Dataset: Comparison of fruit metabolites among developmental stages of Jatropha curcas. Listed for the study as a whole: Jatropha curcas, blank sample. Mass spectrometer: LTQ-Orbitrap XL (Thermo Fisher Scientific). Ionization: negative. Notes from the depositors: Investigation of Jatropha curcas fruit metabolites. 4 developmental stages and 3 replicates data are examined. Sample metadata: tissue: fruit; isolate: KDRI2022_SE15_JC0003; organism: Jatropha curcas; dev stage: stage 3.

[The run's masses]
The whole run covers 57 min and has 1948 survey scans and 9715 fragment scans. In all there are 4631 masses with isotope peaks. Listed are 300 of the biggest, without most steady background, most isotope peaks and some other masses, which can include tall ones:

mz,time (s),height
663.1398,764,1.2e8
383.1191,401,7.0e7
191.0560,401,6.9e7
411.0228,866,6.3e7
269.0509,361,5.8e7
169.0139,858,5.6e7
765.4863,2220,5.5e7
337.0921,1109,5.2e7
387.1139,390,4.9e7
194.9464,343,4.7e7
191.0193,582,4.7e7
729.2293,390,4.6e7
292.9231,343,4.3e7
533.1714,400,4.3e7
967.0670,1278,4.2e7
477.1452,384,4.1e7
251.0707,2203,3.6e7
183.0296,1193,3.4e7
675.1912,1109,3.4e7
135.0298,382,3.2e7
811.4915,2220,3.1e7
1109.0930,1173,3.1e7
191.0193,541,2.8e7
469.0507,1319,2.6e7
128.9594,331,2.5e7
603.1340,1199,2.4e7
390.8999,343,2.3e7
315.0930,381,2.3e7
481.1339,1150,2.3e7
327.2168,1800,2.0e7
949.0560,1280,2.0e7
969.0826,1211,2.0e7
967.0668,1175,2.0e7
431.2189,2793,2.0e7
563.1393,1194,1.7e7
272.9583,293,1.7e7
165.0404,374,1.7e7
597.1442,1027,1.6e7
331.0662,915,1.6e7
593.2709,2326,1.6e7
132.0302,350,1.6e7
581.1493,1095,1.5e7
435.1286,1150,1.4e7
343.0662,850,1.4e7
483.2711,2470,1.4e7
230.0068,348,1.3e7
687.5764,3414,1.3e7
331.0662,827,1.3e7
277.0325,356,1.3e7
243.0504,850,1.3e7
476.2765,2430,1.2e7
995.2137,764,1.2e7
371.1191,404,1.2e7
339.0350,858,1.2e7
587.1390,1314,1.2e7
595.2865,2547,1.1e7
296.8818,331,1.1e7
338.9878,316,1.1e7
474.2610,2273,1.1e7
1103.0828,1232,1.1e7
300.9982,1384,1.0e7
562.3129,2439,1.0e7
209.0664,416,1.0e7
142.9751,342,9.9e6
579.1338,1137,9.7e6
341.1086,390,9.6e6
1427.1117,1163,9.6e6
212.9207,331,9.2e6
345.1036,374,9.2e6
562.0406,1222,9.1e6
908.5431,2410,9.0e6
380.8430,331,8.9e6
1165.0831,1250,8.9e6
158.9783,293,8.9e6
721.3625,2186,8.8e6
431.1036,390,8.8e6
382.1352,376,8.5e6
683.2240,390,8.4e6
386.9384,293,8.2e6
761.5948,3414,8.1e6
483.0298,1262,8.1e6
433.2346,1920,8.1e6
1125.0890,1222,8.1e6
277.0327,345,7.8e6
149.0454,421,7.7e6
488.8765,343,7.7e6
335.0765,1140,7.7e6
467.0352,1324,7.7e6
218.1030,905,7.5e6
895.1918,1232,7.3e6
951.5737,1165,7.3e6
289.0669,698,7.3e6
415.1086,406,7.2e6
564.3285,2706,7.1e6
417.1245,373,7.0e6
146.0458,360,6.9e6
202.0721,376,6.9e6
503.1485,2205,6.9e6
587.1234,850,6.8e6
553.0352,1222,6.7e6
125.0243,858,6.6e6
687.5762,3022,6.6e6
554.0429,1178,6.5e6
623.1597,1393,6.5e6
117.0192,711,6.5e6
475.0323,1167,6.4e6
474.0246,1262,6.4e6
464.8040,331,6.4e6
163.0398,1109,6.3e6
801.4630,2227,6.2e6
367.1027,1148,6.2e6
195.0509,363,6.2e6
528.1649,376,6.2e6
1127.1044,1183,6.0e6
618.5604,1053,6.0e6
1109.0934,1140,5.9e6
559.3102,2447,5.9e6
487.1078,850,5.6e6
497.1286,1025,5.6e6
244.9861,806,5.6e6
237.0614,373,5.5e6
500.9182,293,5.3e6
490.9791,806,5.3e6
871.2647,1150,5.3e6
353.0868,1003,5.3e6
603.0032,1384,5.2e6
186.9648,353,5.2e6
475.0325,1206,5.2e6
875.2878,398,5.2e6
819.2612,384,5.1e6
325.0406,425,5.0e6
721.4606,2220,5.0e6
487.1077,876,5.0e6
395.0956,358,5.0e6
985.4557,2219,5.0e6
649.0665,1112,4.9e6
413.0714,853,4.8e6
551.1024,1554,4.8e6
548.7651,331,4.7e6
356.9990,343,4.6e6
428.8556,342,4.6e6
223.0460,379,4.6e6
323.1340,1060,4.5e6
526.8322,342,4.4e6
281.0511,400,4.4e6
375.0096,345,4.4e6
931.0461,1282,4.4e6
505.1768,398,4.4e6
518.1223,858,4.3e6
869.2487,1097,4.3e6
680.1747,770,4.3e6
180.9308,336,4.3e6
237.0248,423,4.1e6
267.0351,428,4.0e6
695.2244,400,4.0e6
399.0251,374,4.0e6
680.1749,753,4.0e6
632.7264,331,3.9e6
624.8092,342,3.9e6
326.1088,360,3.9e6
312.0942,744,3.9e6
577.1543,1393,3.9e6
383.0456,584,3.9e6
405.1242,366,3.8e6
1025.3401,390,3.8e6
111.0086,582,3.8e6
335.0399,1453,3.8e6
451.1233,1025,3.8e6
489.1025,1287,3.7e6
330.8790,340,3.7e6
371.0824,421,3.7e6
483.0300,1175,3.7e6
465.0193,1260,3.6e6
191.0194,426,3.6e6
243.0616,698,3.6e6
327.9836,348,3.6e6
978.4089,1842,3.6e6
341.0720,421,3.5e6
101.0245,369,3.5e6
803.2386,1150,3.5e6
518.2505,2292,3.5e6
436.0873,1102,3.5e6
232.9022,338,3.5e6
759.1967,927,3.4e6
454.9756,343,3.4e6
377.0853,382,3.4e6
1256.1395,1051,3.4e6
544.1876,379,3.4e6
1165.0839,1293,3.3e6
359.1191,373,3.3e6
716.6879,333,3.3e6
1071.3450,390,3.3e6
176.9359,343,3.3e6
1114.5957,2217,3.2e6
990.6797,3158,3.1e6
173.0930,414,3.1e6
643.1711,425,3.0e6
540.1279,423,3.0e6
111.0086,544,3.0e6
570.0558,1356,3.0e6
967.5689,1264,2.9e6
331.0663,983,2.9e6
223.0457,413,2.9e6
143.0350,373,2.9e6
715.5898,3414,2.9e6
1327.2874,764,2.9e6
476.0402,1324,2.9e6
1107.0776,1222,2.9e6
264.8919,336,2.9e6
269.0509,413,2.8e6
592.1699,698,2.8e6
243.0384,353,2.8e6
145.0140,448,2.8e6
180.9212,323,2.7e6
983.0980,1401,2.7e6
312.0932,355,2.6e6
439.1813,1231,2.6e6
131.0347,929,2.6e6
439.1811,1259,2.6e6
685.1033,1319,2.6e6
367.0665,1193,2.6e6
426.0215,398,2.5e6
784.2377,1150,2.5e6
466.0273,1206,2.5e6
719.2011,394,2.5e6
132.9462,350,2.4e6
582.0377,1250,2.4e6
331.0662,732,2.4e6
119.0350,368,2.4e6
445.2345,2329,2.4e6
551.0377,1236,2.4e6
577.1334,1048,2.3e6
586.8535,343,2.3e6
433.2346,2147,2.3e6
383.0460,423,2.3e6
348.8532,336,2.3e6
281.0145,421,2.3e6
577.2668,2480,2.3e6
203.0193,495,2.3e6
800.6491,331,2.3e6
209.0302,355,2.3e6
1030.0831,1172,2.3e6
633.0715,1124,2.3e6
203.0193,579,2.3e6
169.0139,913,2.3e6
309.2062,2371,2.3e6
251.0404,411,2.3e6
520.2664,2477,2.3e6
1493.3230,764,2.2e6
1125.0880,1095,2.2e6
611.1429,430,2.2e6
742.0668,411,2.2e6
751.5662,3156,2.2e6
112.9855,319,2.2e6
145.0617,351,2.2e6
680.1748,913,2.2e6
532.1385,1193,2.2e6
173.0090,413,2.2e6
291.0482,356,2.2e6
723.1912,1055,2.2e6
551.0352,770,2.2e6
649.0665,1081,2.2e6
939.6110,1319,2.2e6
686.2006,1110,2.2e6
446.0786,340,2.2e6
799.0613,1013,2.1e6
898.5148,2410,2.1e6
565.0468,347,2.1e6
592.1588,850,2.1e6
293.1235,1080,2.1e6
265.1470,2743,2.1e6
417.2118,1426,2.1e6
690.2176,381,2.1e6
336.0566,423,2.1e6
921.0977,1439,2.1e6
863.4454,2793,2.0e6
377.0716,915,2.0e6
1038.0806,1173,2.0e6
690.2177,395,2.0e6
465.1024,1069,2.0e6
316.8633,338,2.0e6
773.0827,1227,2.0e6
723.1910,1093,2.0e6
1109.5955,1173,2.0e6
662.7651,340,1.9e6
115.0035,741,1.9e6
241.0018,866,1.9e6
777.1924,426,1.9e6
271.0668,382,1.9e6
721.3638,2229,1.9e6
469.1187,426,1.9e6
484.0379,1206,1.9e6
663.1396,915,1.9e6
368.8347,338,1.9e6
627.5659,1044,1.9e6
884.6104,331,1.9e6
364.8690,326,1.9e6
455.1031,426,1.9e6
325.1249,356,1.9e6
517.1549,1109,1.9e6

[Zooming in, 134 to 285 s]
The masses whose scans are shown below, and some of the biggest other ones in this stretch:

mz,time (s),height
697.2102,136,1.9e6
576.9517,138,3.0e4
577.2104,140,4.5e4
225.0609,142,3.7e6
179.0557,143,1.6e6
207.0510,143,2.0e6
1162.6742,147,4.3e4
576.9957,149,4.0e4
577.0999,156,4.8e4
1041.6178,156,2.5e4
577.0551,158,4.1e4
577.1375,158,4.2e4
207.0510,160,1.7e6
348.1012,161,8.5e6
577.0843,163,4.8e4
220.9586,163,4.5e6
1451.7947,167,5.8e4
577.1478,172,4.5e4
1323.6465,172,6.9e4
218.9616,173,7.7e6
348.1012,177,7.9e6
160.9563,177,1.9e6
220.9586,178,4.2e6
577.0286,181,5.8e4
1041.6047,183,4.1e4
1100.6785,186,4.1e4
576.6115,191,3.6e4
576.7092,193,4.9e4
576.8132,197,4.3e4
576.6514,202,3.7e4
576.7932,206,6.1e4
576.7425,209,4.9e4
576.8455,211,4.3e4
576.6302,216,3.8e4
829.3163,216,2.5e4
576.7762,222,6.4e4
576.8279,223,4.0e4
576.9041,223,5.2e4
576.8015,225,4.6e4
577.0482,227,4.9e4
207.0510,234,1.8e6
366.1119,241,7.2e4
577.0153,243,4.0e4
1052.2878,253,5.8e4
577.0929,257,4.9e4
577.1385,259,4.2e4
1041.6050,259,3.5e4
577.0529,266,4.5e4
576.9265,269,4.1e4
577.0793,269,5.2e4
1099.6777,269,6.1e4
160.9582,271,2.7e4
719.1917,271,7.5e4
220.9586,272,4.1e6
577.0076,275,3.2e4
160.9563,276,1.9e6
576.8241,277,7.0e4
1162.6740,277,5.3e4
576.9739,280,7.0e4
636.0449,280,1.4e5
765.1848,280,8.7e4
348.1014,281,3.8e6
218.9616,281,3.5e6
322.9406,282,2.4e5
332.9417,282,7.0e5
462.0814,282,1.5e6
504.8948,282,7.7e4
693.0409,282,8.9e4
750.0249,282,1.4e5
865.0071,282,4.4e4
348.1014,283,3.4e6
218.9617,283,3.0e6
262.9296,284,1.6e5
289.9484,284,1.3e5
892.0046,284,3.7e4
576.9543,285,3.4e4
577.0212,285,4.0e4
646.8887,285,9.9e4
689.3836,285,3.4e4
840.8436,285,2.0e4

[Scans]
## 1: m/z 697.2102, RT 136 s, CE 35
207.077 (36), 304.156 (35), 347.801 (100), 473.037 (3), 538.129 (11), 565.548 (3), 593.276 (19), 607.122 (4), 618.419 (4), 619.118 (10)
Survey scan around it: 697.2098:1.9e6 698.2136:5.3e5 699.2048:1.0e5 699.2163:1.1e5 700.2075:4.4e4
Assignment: Best ion formula, uncertain: C32H37N6O8S2-. Another ion of the same compound would help confirm this.
Assigned peaks:
  593.276 C30H37N6O7-
  207.077 C10H11N2O3-

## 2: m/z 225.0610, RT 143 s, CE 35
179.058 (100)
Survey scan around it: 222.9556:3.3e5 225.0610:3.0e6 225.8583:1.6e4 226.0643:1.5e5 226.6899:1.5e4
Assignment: Best ion formula, uncertain: C7H13O8-. A better scan would help confirm this.

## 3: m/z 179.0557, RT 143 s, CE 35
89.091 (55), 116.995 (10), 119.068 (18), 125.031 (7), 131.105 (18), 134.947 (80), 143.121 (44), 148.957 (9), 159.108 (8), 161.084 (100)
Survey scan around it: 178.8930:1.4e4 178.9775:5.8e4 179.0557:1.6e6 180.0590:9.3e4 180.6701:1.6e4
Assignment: Best ion formula, uncertain: C6H11O6-. Another ion of the same compound would help confirm this. Much of the strong signal is not assigned to this ion.

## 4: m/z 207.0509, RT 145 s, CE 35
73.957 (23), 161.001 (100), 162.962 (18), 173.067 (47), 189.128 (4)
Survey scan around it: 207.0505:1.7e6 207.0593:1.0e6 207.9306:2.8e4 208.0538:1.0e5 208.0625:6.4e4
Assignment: Best ion formula, uncertain: C7H11O7-. Another ion of the same compound would help confirm this. Much of the strong signal is not assigned to this ion.

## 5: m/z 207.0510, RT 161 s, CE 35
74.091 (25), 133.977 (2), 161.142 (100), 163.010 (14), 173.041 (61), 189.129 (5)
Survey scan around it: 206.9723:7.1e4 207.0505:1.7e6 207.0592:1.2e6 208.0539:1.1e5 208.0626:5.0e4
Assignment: Best ion formula, uncertain: C7H11O7-. Another ion of the same compound would help confirm this. Much of the strong signal is not assigned to this ion.

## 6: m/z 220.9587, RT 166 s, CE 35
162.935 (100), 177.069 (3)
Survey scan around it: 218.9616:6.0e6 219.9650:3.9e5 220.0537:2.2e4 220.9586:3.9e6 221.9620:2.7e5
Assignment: Tentatively 2,4-Dichlorophenoxyacetic acid, O=C(O)COc1ccc(Cl)cc1Cl (C8H6Cl2O3, [M-H]-). Likely class: Benzene and substituted derivatives. The selected precursor is its M+2 isotope peak.

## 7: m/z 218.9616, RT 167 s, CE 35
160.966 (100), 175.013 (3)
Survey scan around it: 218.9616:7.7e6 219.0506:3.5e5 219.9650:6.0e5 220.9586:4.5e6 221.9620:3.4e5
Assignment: Best ion formula, uncertain: C8H5Cl2O3-. Much of the strong signal is not assigned to this ion.

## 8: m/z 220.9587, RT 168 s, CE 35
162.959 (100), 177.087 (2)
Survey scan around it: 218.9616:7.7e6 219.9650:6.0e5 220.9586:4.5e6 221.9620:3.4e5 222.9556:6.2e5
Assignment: Composition C8H5Cl2O3-; not identified further. The selected precursor is its M+2 isotope peak.

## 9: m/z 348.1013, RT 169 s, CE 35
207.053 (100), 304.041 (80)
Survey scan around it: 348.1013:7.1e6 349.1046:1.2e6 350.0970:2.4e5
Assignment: Tentatively Ampicillin, CC1(C)SC2C(NC(=O)C(N)c3ccccc3)C(=O)N2C1C(=O)O or a related isomer (C16H19N3O4S, [M-H]-). A better scan would help confirm this.
Assigned peaks:
  304.041 C13H10N3O4S- loss of C3H8

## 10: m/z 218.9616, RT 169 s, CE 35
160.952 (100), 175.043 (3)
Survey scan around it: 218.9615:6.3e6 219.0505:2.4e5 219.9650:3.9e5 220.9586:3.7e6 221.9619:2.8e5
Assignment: Tentatively 2,4-Dichlorophenoxyacetic acid, O=C(O)COc1ccc(Cl)cc1Cl (C8H6Cl2O3, [M-H]-). Much of the strong signal is not assigned to this ion.

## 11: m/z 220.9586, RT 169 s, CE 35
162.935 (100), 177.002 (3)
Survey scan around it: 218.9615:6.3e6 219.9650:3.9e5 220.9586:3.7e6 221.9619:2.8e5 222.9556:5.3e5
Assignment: Tentatively 2,4-Dichlorophenoxyacetic acid, O=C(O)COc1ccc(Cl)cc1Cl (C8H6Cl2O3, [M-H]-). Likely class: Benzene and substituted derivatives. The selected precursor is its M+2 isotope peak.

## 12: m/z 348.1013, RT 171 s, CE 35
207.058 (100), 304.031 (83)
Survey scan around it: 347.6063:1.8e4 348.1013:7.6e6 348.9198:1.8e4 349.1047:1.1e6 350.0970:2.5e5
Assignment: Tentatively Ampicillin, CC1(C)SC2C(NC(=O)C(N)c3ccccc3)C(=O)N2C1C(=O)O or a related isomer (C16H19N3O4S, [M-H]-). A better scan would help confirm this.

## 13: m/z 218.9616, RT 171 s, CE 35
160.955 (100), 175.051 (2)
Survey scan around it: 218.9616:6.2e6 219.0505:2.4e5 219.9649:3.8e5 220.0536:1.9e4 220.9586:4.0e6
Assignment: Tentatively 2,4-Dichlorophenoxyacetic acid, O=C(O)COc1ccc(Cl)cc1Cl or a related isomer (C8H6Cl2O3, [M-H]-). Likely class: Benzene and substituted derivatives.
Possible structures for C8H6Cl2O3 [M-H]- (probability):
  0.33 2,4-Dichlorophenoxyacetic acid, O=C(O)COc1ccc(Cl)cc1Cl
  0.04 3,4-dichlorophenoxyacetic acid, O=C(O)COc1ccc(Cl)c(Cl)c1
  0.63 other
Assigned peaks:
  160.955 C6H3Cl2O- loss of C2H2O2

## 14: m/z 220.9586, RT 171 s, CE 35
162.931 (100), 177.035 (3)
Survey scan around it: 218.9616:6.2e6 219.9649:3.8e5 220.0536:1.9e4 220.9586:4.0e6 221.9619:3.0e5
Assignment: Composition C8H5Cl2O3-; not identified further. The selected precursor is its M+2 isotope peak.

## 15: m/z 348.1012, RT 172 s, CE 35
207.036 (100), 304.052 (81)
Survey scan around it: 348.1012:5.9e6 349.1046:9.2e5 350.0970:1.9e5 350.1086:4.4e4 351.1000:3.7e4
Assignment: Tentatively Ampicillin, CC1(C)SC2C(NC(=O)C(N)c3ccccc3)C(=O)N2C1C(=O)O or a related isomer (C16H19N3O4S, [M-H]-). A better scan would help confirm this.

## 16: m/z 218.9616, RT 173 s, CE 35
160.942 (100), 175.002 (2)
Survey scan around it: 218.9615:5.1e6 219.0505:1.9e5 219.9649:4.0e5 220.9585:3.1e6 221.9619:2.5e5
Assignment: Composition C8H5Cl2O3-; not identified further. A better scan would help confirm this. Much of the strong signal is not assigned to this ion.

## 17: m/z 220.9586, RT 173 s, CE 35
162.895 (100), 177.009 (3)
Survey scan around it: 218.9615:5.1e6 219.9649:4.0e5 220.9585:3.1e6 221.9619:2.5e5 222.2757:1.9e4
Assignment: Best ion formula, uncertain: C8H5Cl2O3-. The selected precursor is its M+2 isotope peak.

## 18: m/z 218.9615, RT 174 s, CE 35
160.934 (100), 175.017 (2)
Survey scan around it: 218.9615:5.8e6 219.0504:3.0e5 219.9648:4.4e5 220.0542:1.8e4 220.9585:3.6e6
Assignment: Best ion formula, uncertain: C8H5Cl2O3-. Much of the strong signal is not assigned to this ion.

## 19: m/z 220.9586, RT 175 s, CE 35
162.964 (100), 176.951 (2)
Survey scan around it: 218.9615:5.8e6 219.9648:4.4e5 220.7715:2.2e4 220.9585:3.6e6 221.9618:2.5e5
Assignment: Best ion formula, uncertain: C8H5Cl2O3-. The selected precursor is its M+2 isotope peak.

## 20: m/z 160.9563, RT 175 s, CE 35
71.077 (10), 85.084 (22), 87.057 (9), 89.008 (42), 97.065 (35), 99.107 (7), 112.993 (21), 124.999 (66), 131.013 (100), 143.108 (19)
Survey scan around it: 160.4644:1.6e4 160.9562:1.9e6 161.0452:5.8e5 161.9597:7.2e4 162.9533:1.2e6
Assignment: Best ion formula, uncertain: C6H3Cl2O-. Possibly formed in the source. Much of the strong signal is not assigned to this ion.

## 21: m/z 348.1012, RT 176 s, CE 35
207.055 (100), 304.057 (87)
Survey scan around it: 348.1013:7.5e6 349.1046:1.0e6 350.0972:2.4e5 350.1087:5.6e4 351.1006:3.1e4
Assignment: Tentatively Ampicillin, CC1(C)SC2C(NC(=O)C(N)c3ccccc3)C(=O)N2C1C(=O)O or a related isomer (C16H19N3O4S, [M-H]-). A better scan would help confirm this.
Assigned peaks:
  207.055 C13H7N2O-

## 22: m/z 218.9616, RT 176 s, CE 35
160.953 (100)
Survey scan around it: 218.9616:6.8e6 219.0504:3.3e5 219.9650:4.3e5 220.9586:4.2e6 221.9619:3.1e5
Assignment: Tentatively 2,4-Dichlorophenoxyacetic acid, O=C(O)COc1ccc(Cl)cc1Cl (C8H6Cl2O3, [M-H]-). Much of the strong signal is not assigned to this ion.

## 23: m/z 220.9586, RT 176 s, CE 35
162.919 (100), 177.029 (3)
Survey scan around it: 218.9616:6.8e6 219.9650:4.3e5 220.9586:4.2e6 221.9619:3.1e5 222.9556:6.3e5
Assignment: Composition C8H5Cl2O3-; not identified further. The selected precursor is its M+2 isotope peak.

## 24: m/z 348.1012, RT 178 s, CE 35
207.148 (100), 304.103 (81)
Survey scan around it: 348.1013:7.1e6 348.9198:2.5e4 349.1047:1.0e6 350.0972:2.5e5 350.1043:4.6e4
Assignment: Best ion formula, uncertain: C16H18N3O4S-. A better scan would help confirm this. Much of the strong signal is not assigned to this ion.

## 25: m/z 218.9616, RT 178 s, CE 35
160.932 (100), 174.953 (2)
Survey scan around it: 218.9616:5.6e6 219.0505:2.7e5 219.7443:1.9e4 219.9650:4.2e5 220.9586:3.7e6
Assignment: Best ion formula, uncertain: C8H5Cl2O3-. Much of the strong signal is not assigned to this ion.

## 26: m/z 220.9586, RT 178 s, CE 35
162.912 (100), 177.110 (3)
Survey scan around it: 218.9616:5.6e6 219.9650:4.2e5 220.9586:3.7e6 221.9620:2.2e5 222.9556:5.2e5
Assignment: Best ion formula, uncertain: C8H5Cl2O3-. The selected precursor is its M+2 isotope peak.

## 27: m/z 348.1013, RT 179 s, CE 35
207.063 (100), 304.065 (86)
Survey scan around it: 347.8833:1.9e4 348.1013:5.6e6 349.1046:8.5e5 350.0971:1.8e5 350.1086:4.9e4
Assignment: Tentatively Ampicillin, CC1(C)SC2C(NC(=O)C(N)c3ccccc3)C(=O)N2C1C(=O)O or a related isomer (C16H19N3O4S, [M-H]-). A better scan would help confirm this.
Assigned peaks:
  304.065 C15H14NO4S- loss of CH4N2

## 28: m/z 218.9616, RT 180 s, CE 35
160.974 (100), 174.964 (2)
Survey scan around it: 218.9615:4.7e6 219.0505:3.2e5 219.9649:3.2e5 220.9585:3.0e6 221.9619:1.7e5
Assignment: Best ion formula, uncertain: C8H5Cl2O3-. A better scan would help confirm this. Much of the strong signal is not assigned to this ion.

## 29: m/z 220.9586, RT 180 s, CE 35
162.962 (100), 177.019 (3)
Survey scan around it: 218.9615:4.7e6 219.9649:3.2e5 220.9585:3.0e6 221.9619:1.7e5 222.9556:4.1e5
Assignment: Composition C8H5Cl2O3-; not identified further. The selected precursor is its M+2 isotope peak.

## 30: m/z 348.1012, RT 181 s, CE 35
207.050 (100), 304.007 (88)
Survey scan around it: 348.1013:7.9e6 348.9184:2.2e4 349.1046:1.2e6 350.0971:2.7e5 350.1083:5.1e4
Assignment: Tentatively Ampicillin, CC1(C)SC2C(NC(=O)C(N)c3ccccc3)C(=O)N2C1C(=O)O or a related isomer (C16H19N3O4S, [M-H]-). A better scan would help confirm this.
Assigned peaks:
  207.050 C11H11O2S-

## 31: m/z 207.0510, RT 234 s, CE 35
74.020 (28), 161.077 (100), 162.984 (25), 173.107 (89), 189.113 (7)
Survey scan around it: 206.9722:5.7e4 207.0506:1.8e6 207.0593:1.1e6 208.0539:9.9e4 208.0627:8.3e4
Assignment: Best ion formula, uncertain: C7H11O7-. Another ion of the same compound would help confirm this. Much of the strong signal is not assigned to this ion.

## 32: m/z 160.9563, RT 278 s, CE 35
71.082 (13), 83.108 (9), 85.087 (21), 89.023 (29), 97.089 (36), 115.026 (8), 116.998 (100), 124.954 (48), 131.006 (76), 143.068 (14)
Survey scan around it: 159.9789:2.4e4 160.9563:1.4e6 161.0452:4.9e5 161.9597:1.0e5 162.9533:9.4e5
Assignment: Best ion formula, uncertain: C6H3Cl2O-. Possibly formed in the source. Much of the strong signal is not assigned to this ion.

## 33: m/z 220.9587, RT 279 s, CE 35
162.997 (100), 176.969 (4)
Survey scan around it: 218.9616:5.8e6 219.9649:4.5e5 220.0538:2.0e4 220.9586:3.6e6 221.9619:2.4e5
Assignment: Best ion formula, uncertain: C8H5Cl2O3-. The selected precursor is its M+2 isotope peak.

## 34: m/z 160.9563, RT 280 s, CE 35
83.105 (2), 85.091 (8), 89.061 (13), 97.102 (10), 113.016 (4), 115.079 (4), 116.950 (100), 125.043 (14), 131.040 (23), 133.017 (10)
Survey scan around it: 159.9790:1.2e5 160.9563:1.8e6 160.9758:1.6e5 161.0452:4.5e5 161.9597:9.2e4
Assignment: Best ion formula, uncertain: C6H3Cl2O-. Possibly formed in the source. Much of the strong signal is not assigned to this ion.

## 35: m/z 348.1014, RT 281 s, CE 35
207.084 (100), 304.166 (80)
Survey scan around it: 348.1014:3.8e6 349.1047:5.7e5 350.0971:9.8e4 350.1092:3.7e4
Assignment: Tentatively Ampicillin, CC1(C)SC2C(NC(=O)C(N)c3ccccc3)C(=O)N2C1C(=O)O or a related isomer (C16H19N3O4S, [M-H]-). A better scan would help confirm this.

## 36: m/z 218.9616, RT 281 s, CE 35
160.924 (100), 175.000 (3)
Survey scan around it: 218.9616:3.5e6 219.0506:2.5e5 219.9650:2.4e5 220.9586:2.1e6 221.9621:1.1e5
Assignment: Best ion formula, uncertain: C8H5Cl2O3-. A better scan would help confirm this. Much of the strong signal is not assigned to this ion.

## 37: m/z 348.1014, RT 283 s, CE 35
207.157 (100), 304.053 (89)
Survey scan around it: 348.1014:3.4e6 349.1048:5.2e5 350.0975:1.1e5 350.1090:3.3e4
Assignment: Best ion formula, uncertain: C16H18N3O4S-. A better scan would help confirm this. Much of the strong signal is not assigned to this ion.

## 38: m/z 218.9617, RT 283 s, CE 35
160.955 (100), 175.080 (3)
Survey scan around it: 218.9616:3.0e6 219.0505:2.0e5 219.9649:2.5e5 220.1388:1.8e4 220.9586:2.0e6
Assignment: Composition C8H5Cl2O3-; not identified further. A better scan would help confirm this. Much of the strong signal is not assigned to this ion.

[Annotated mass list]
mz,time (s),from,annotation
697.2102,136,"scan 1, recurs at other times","tentatively C32H37N6O8S2- (perhaps background, or a peak's tail)"
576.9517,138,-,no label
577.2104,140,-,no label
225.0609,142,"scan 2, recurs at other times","tentatively C7H13O8- (perhaps background, or a peak's tail)"
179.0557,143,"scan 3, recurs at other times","tentatively C6H11O6- (the spectrum may be mixed) (perhaps background, or a peak's tail)"
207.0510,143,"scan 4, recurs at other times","tentatively C7H11O7- (the spectrum may be mixed) (perhaps background, or a peak's tail)"
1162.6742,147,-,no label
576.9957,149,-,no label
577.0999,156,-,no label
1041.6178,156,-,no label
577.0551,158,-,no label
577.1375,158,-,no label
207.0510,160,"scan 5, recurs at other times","tentatively C7H11O7- (the spectrum may be mixed) (perhaps background, or a peak's tail)"
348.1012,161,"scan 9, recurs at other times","tentatively Ampicillin or an isomer, C16H19N3O4S [M-H]- (perhaps background, or a peak's tail)"
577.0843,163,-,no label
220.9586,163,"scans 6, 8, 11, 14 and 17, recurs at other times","perhaps an isotope peak of C8H5Cl2O3- (perhaps background, or a peak's tail)"
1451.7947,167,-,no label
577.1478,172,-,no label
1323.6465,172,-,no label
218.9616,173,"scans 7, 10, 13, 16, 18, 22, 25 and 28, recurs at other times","tentatively 2,4-Dichlorophenoxyacetic acid, C8H6Cl2O3 [M-H]- (the spectrum may be mixed) (perhaps background, or a peak's tail)"
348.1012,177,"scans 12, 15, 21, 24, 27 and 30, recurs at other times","tentatively Ampicillin or an isomer, C16H19N3O4S [M-H]- (perhaps background, or a peak's tail)"
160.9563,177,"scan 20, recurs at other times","tentatively C6H3Cl2O- (the spectrum may be mixed) (perhaps background, or a peak's tail)"
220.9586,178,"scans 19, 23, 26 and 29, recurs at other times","perhaps an isotope peak of C8H5Cl2O3- (perhaps background, or a peak's tail)"
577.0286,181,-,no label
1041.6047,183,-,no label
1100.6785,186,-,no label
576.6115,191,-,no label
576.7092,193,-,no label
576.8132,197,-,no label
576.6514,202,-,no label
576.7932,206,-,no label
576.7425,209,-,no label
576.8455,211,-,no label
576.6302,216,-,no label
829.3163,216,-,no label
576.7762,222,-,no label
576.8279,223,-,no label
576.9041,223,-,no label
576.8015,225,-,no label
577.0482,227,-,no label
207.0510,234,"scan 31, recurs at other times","tentatively C7H11O7- (the spectrum may be mixed) (perhaps background, or a peak's tail)"
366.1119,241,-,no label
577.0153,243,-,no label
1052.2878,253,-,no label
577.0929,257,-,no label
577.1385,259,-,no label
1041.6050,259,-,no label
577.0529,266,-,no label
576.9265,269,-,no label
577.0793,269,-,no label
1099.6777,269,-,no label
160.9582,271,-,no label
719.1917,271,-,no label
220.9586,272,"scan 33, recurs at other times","perhaps an isotope peak of C8H5Cl2O3- (perhaps background, or a peak's tail)"
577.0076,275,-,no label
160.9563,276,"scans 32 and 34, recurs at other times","tentatively C6H3Cl2O- (the spectrum may be mixed) (perhaps background, or a peak's tail)"
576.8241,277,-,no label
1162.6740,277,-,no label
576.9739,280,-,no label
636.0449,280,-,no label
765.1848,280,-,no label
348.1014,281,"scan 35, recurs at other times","tentatively Ampicillin or an isomer, C16H19N3O4S [M-H]- (perhaps background, or a peak's tail)"
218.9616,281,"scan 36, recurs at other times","tentatively C8H5Cl2O3- (the spectrum may be mixed) (perhaps background, or a peak's tail)"
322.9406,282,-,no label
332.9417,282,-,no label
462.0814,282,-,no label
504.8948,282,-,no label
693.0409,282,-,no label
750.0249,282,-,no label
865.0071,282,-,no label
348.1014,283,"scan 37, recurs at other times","tentatively C16H18N3O4S- (the spectrum may be mixed) (perhaps background, or a peak's tail)"
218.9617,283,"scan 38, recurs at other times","probably C8H5Cl2O3- (the spectrum may be mixed) (perhaps background, or a peak's tail)"
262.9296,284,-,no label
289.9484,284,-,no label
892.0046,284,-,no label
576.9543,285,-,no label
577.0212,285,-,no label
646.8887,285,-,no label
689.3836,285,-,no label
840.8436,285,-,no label